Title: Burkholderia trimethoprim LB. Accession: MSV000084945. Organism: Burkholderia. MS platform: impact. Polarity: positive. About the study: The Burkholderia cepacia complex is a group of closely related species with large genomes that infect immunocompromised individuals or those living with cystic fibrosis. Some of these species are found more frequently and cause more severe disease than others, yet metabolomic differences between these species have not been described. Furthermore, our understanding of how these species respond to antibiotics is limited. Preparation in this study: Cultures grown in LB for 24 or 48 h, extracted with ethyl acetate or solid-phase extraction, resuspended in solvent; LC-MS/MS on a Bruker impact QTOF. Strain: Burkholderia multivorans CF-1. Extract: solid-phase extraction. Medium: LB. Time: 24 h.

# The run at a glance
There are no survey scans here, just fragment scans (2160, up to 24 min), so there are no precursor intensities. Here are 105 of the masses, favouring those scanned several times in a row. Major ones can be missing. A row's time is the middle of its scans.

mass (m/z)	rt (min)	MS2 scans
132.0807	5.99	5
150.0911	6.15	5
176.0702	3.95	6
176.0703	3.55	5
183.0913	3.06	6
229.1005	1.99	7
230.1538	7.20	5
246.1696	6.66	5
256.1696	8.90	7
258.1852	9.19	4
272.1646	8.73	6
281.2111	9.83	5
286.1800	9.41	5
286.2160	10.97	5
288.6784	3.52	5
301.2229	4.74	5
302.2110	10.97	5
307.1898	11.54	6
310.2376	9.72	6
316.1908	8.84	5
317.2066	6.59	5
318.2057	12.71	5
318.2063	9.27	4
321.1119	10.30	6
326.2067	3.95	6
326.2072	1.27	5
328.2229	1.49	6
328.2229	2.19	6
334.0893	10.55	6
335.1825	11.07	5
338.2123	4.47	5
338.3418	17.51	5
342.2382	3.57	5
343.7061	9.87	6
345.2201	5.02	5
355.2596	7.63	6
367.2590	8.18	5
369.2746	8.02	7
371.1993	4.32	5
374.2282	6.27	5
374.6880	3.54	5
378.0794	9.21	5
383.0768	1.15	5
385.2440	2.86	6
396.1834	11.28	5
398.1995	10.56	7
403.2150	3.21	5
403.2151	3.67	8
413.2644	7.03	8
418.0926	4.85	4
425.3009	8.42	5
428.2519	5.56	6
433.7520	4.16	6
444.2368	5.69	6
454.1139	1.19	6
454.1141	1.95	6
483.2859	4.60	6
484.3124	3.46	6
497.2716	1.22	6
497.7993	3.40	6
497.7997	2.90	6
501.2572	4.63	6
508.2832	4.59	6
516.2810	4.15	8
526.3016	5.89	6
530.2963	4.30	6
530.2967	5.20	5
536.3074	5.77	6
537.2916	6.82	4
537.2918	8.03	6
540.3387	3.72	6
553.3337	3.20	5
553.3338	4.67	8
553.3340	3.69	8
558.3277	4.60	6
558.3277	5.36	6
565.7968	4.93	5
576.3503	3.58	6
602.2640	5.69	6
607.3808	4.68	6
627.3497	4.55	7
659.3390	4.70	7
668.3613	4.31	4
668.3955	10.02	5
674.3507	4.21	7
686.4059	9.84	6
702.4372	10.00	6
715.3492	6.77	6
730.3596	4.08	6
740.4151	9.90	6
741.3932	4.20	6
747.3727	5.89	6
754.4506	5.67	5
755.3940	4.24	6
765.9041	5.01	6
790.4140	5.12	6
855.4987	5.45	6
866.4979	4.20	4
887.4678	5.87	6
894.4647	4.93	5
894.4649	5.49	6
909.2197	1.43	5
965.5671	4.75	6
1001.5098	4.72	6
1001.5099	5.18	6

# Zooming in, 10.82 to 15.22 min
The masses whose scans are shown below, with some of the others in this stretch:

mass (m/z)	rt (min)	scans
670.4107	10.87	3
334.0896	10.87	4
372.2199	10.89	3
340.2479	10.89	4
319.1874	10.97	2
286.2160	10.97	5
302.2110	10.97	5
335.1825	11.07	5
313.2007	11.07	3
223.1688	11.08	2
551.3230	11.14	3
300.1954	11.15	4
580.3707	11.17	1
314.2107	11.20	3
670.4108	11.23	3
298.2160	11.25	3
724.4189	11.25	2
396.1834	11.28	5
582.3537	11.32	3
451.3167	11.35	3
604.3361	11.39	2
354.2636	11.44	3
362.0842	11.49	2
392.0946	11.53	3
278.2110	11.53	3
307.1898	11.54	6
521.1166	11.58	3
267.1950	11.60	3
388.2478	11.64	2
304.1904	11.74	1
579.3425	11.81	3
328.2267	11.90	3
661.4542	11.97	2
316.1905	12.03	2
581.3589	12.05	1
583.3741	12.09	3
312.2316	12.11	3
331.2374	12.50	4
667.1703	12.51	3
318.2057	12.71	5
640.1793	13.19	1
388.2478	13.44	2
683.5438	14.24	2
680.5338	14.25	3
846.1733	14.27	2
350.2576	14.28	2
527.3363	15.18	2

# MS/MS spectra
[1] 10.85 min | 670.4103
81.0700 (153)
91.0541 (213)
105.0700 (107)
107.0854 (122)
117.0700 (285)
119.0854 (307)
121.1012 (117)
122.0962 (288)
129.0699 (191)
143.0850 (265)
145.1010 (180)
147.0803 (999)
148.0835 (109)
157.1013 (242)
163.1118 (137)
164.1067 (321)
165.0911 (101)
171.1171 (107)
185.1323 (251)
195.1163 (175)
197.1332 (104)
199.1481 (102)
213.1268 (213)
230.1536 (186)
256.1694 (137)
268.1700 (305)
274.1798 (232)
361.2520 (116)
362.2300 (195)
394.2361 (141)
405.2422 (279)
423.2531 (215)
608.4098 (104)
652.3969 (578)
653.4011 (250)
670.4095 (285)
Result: Candidate ion formulas, none certain: C42H56NO6+ 0.71; C35H61NO9P+ 0.27. Under C42H56NO6+: fragments: 652.3969 C42H54NO5+, 608.4098 C41H54NO3+, 423.2531 C27H35O4+, 405.2422 C27H33O3+, 394.2361 C25H32NO3+, 361.2520 C26H33O+, 274.1798 C17H24NO2+, 268.1700 C18H22NO+, 256.1694 C17H22NO+, 230.1536 C15H20NO+, 213.1268 C15H17O+, 199.1481 C15H19+, 197.1332 C15H17+, 195.1163 C15H15+, 185.1323 C14H17+, 171.1171 C13H15+, 165.0911 C10H13O2+, 164.1067 C10H14NO+, 163.1118 C11H15O+, 157.1013 C12H13+, 147.0803 C10H11O+, 145.1010 C11H13+, 143.0850 C11H11+, 129.0699 C10H9+, 122.0962 C8H12N+, 121.1012 C9H13+, 119.0854 C9H11+, 117.0700 C9H9+, 107.0854 C8H11+, 105.0700 C8H9+, 91.0541 C7H7+, 81.0700 C6H9+.

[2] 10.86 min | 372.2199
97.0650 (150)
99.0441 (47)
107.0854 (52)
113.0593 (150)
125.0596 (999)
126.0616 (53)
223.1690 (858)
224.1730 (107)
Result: Candidate ion formulas, none certain: C19H34NO4S+ 0.90. If right, neutral C19H33NO4S, [M+H]+. Under C19H34NO4S+: assigned ions: 223.1690 C14H23O2+, 125.0596 C7H9O2+, 113.0593 C6H9O2+, 107.0854 C8H11+, 99.0441 C5H7O2+, 97.0650 C6H9O+.

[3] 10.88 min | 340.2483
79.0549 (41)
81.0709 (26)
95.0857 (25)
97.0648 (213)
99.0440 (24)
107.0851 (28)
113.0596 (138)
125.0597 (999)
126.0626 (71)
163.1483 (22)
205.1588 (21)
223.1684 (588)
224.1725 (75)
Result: The ion is C19H34NO4+. Estimated probability 0.99.
Annotated peaks: 223.1684 C14H23O2+; 125.0597 C7H9O2+; 113.0596 C6H9O2+; 97.0648 C6H9O+; 79.0549 C6H7+

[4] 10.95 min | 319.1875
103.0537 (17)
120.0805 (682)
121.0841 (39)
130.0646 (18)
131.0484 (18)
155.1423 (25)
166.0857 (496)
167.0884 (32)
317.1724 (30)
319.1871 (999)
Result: By mass alone: 120.0805 C8H10N+.

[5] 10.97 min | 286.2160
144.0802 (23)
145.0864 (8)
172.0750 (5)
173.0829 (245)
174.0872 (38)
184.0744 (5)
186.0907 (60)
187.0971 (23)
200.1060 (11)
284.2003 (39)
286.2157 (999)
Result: Likely HMNQ, CCCCCCCCCc1[nH]c2ccccc2c(=O)c1C (C19H27NO, [M+H]+). Estimated probability 0.81.
Annotated peaks: 286.2157 C19H28NO+ (precursor); 200.1060 C13H14NO+ (C6H14 lost); 186.0907 C12H12NO+; 173.0829 C11H11NO+•; 144.0802 C10H10N+
Candidates for C19H27NO [M+H]+, with the chance of each: HMNQ, CCCCCCCCCc1[nH]c2ccccc2c(=O)c1C: 0.81; not listed: 0.19

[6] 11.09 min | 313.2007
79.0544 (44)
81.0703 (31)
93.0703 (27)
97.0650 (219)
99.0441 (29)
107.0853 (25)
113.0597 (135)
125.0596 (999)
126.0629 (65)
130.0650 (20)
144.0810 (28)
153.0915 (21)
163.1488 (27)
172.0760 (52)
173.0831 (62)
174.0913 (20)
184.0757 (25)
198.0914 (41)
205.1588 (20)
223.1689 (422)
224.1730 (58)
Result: Ion C17H29O5+, likely [M+H]+ of C17H28O5; structure open. Estimated probability 0.72.
Annotated peaks: 223.1689 C14H23O2+ (C3H6O3 lost); 125.0596 C7H9O2+; 113.0597 C6H9O2+; 97.0650 C6H9O+; 79.0544 C6H7+

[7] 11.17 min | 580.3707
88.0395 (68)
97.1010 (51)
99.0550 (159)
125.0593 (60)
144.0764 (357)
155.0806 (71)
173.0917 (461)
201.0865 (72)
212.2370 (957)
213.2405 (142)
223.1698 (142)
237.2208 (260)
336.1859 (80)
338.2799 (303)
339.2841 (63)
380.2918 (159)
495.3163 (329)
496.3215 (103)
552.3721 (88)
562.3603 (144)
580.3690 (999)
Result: Losses from the precursor: H2O to 562.3603. By mass alone: 173.0917 C7H13N2O3+, 144.0764 C5H10N3O2+, 99.0550 C4H7N2O+, 97.1010 C7H13+, 88.0395 C3H6NO2+.

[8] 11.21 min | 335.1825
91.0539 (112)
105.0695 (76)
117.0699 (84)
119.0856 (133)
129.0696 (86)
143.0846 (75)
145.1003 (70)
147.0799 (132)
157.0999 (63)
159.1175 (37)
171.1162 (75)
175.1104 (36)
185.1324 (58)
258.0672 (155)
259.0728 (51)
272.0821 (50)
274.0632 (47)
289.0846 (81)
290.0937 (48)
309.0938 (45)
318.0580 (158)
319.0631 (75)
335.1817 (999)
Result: Appears at about the same time as scan 6, and the two masses fit one molecule, C17H28O5, as [M+H]+ there and [M+Na]+ here. So this ion is probably C17H28NaO5+.
Annotated peaks: 335.1817 C17H28NaO5+ (precursor); 185.1324 C14H17+; 171.1162 C13H15+; 159.1175 C12H15+; 147.0799 C10H11O+; 145.1003 C11H13+; 143.0846 C11H11+; 129.0696 C10H9+; 119.0856 C9H11+; 117.0699 C9H9+; 105.0695 C8H9+; 91.0539 C7H7+

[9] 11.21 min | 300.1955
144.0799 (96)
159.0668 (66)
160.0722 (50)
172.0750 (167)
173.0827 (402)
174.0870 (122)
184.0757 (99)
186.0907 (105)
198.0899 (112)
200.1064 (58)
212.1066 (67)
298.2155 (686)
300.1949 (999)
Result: Ion C19H26NO2+, likely [M+H]+ of C19H25NO2; structure open.

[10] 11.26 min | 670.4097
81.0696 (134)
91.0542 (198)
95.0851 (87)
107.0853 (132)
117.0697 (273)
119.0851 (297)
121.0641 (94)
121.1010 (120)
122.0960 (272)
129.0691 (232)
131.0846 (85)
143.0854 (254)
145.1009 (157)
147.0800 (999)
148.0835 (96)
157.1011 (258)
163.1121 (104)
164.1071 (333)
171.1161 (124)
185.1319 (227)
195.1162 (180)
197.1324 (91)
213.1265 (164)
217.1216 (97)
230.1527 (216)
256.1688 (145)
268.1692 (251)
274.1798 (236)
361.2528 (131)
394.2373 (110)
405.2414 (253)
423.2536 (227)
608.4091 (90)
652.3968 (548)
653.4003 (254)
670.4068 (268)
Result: Candidate ion formulas, none certain: C42H56NO6+ 0.65; C35H61NO9P+ 0.32. Under C42H56NO6+: peaks explained: 652.3968 C42H54NO5+, 608.4091 C41H54NO3+, 423.2536 C27H35O4+, 405.2414 C27H33O3+, 394.2373 C25H32NO3+, 361.2528 C26H33O+, 274.1798 C17H24NO2+, 268.1692 C18H22NO+, 256.1688 C17H22NO+, 230.1527 C15H20NO+, 217.1216 C14H17O2+, 213.1265 C15H17O+, 197.1324 C15H17+, 195.1162 C15H15+, 185.1319 C14H17+, 171.1161 C13H15+, 164.1071 C10H14NO+, 163.1121 C11H15O+, 157.1011 C12H13+, 147.0800 C10H11O+, 145.1009 C11H13+, 143.0854 C11H11+, 131.0846 C10H11+, 129.0691 C10H9+, 122.0960 C8H12N+, 121.1010 C9H13+, 121.0641 C8H9O+, 119.0851 C9H11+, 117.0697 C9H9+, 107.0853 C8H11+, 95.0851 C7H11+, 91.0542 C7H7+, 81.0696 C6H9+.

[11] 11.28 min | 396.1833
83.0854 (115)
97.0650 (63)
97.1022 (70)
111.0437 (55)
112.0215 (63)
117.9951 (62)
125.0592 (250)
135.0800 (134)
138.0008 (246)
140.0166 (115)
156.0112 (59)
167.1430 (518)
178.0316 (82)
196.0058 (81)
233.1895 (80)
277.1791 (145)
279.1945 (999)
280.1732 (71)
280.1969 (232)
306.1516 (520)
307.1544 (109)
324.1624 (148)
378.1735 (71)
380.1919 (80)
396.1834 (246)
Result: Best ion formula, uncertain: C20H30NO5S+. Estimated probability 0.69.
Annotated peaks: 396.1834 C20H30NO5S+ (precursor); 378.1735 C20H28NO4S+ (H2O lost); 324.1624 C17H26NO3S+ (C3H4O2 lost); 306.1516 C17H24NO2S+ (C3H6O3 lost); 280.1732 C16H26NOS+; 279.1945 C17H27O3+; 277.1791 C17H25O3+; 233.1895 C16H25O+; 196.0058 C8H6NO3S+; 178.0316 C9H8NOS+; 167.1430 C11H19O+; 156.0112 C6H6NO2S+; 140.0166 C6H6NOS+; 138.0008 C6H4NOS+; 135.0800 C9H11O+; 125.0592 C7H9O2+; 117.9951 C3H4NO2S+; 112.0215 C5H6NS+; 111.0437 C6H7O2+; 97.0650 C6H9O+; 83.0854 C6H11+
Candidates for C20H29NO5S [M+H]+, with the chance of each: latrunculin B, CC1=CC(=O)OC2CC(CCC(C)C=CCC1)OC(O)(C1CSC(=O)N1)C2: 0.21; not listed: 0.79

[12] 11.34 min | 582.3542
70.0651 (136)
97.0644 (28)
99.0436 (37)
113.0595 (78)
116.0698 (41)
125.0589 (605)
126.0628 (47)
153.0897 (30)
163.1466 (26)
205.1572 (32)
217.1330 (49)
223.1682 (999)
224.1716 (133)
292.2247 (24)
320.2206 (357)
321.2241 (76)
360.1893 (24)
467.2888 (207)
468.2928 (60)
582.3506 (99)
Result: Ion C33H48N3O6+, likely [M+H]+ of C33H47N3O6; structure open. Estimated probability 0.71.
Annotated peaks: 582.3506 C33H48N3O6+ (precursor); 467.2888 C28H39N2O4+; 320.2206 C19H30NO3+; 223.1682 C14H23O2+; 217.1330 C13H17N2O+; 125.0589 C7H9O2+; 116.0698 C5H10NO2+; 113.0595 C6H9O2+; 70.0651 C4H8N+

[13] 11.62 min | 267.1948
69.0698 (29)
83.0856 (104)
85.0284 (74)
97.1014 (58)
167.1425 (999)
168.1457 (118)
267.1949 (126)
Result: The ion is C16H27O3+. Estimated probability 0.97.
Annotated peaks: 267.1949 C16H27O3+ (precursor); 167.1425 C11H19O+; 97.1014 C7H13+; 85.0284 C4H5O2+; 83.0856 C6H11+

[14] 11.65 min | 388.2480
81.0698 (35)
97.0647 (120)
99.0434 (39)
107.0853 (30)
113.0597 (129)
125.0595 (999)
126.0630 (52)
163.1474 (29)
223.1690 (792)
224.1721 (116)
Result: Best ion formula, uncertain: C23H34NO4+. Estimated probability 0.79.
Annotated peaks: 223.1690 C14H23O2+; 125.0595 C7H9O2+; 113.0597 C6H9O2+; 97.0647 C6H9O+

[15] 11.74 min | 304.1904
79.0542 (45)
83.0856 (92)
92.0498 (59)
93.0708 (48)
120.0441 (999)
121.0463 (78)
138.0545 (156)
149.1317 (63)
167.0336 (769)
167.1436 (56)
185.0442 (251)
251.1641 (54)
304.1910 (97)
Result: By mass alone: 167.1436 C11H19O+, 149.1317 C11H17+, 92.0498 C6H6N+, 83.0856 C6H11+.

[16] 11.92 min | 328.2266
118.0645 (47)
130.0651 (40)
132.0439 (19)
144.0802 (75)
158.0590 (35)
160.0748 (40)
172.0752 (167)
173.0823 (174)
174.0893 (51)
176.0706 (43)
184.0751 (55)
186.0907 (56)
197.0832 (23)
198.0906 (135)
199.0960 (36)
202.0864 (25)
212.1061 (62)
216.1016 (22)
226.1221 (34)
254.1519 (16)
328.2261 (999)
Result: By mass alone: 144.0802 C10H10N+, 130.0651 C9H8N+, 118.0645 C8H8N+.

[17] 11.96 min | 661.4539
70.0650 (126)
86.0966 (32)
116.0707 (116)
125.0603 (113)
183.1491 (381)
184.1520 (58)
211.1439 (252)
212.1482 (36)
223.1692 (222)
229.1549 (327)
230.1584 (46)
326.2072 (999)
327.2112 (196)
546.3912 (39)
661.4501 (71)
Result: By mass alone: 125.0603 C7H9O2+, 116.0707 C5H10NO2+, 70.0650 C4H8N+. Candidate ion formulas, none certain: C36H61N4O7+ 0.11.

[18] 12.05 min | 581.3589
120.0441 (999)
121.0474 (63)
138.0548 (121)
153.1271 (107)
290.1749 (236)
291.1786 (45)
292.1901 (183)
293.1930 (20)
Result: By mass alone: 153.1271 C10H17O+, 138.0548 C7H8NO2+.

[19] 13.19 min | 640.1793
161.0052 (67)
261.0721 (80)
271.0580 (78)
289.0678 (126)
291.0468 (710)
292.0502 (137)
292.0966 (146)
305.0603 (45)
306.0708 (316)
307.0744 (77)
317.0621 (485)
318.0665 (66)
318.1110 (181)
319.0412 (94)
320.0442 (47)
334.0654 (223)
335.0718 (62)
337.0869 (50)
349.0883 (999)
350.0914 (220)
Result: Candidate ion formulas, none certain: C33H31NNaO11+ 0.08.

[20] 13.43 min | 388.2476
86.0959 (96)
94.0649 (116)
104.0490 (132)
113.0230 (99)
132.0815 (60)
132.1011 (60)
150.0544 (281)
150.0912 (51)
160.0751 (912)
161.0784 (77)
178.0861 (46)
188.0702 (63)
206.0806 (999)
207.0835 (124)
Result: Level 4: C23H34NO4+.
Annotated peaks: 206.0806 C11H12NO3+; 188.0702 C11H10NO2+; 178.0861 C10H12NO2+; 160.0751 C10H10NO+; 150.0912 C9H12NO+; 150.0544 C8H8NO2+; 132.1011 C6H14NO2+; 132.0815 C9H10N+; 113.0230 C5H5O3+; 104.0490 C7H6N+; 94.0649 C6H8N+; 86.0959 C5H12N+

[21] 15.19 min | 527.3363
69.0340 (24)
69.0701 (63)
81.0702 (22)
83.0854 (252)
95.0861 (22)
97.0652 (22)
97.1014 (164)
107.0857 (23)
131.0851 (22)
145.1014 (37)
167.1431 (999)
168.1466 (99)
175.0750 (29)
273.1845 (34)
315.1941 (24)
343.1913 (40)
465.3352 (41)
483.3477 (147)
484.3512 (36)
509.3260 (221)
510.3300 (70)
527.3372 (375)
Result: The ion is C32H47O6+. Estimated probability 0.94.
Annotated peaks: 527.3372 C32H47O6+ (precursor); 509.3260 C32H45O5+ (H2O lost); 483.3477 C31H47O4+ (CO2 lost); 465.3352 C31H45O3+ (CH2O3 lost); 343.1913 C21H27O4+; 167.1431 C11H19O+; 97.1014 C7H13+; 83.0854 C6H11+; 69.0701 C5H9+

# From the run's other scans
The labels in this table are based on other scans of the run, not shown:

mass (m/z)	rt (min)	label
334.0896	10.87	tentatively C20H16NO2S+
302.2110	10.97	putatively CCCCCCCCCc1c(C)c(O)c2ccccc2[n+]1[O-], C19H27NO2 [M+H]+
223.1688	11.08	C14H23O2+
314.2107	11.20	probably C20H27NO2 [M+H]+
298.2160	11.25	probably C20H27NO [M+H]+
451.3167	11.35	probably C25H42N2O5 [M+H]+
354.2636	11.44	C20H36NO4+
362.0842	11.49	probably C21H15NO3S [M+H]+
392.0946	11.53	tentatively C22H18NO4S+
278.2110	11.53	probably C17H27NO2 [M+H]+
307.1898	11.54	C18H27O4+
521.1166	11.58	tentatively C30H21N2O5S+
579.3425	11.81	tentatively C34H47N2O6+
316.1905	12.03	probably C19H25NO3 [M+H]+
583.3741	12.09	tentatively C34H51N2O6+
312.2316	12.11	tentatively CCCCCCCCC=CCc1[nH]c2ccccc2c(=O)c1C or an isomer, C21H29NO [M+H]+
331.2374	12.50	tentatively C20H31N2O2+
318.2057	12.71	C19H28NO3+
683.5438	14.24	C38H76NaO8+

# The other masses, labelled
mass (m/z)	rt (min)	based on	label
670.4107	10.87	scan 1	unknown
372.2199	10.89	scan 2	unknown
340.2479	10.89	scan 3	C19H34NO4+
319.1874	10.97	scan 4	unknown
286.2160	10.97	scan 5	likely HMNQ, C19H27NO [M+H]+
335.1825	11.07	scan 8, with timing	probably [M+Na]+ of the molecule that gives 313.2007 (C17H28O5)
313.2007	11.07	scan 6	probably C17H28O5 [M+H]+
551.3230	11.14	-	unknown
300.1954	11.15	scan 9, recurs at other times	probably C19H25NO2 [M+H]+ (perhaps background, or a peak's tail)
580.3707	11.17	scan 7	unknown
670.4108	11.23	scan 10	unknown
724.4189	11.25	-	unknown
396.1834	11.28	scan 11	tentatively C20H30NO5S+
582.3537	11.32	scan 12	probably C33H47N3O6 [M+H]+
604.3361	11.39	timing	probably [M+Na]+ of the molecule that gives 582.3537 (C33H47N3O6)
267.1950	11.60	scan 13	C16H27O3+
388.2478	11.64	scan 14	tentatively C23H34NO4+
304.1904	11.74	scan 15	unknown
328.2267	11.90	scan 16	unknown
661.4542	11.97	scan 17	unknown
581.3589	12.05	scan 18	unknown
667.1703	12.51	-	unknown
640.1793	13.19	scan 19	unknown
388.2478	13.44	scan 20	C23H34NO4+
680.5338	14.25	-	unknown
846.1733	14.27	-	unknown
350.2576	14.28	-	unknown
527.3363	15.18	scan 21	C32H47O6+

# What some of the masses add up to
- At 11.07 min, 2 masses probably come from one molecule, C17H28O5: 313.2007 [M+H]+ and 335.1825 [M+Na]+.
- At 11.32 min, 2 masses probably come from one molecule, C33H47N3O6: 582.3537 [M+H]+ and 604.3361 [M+Na]+.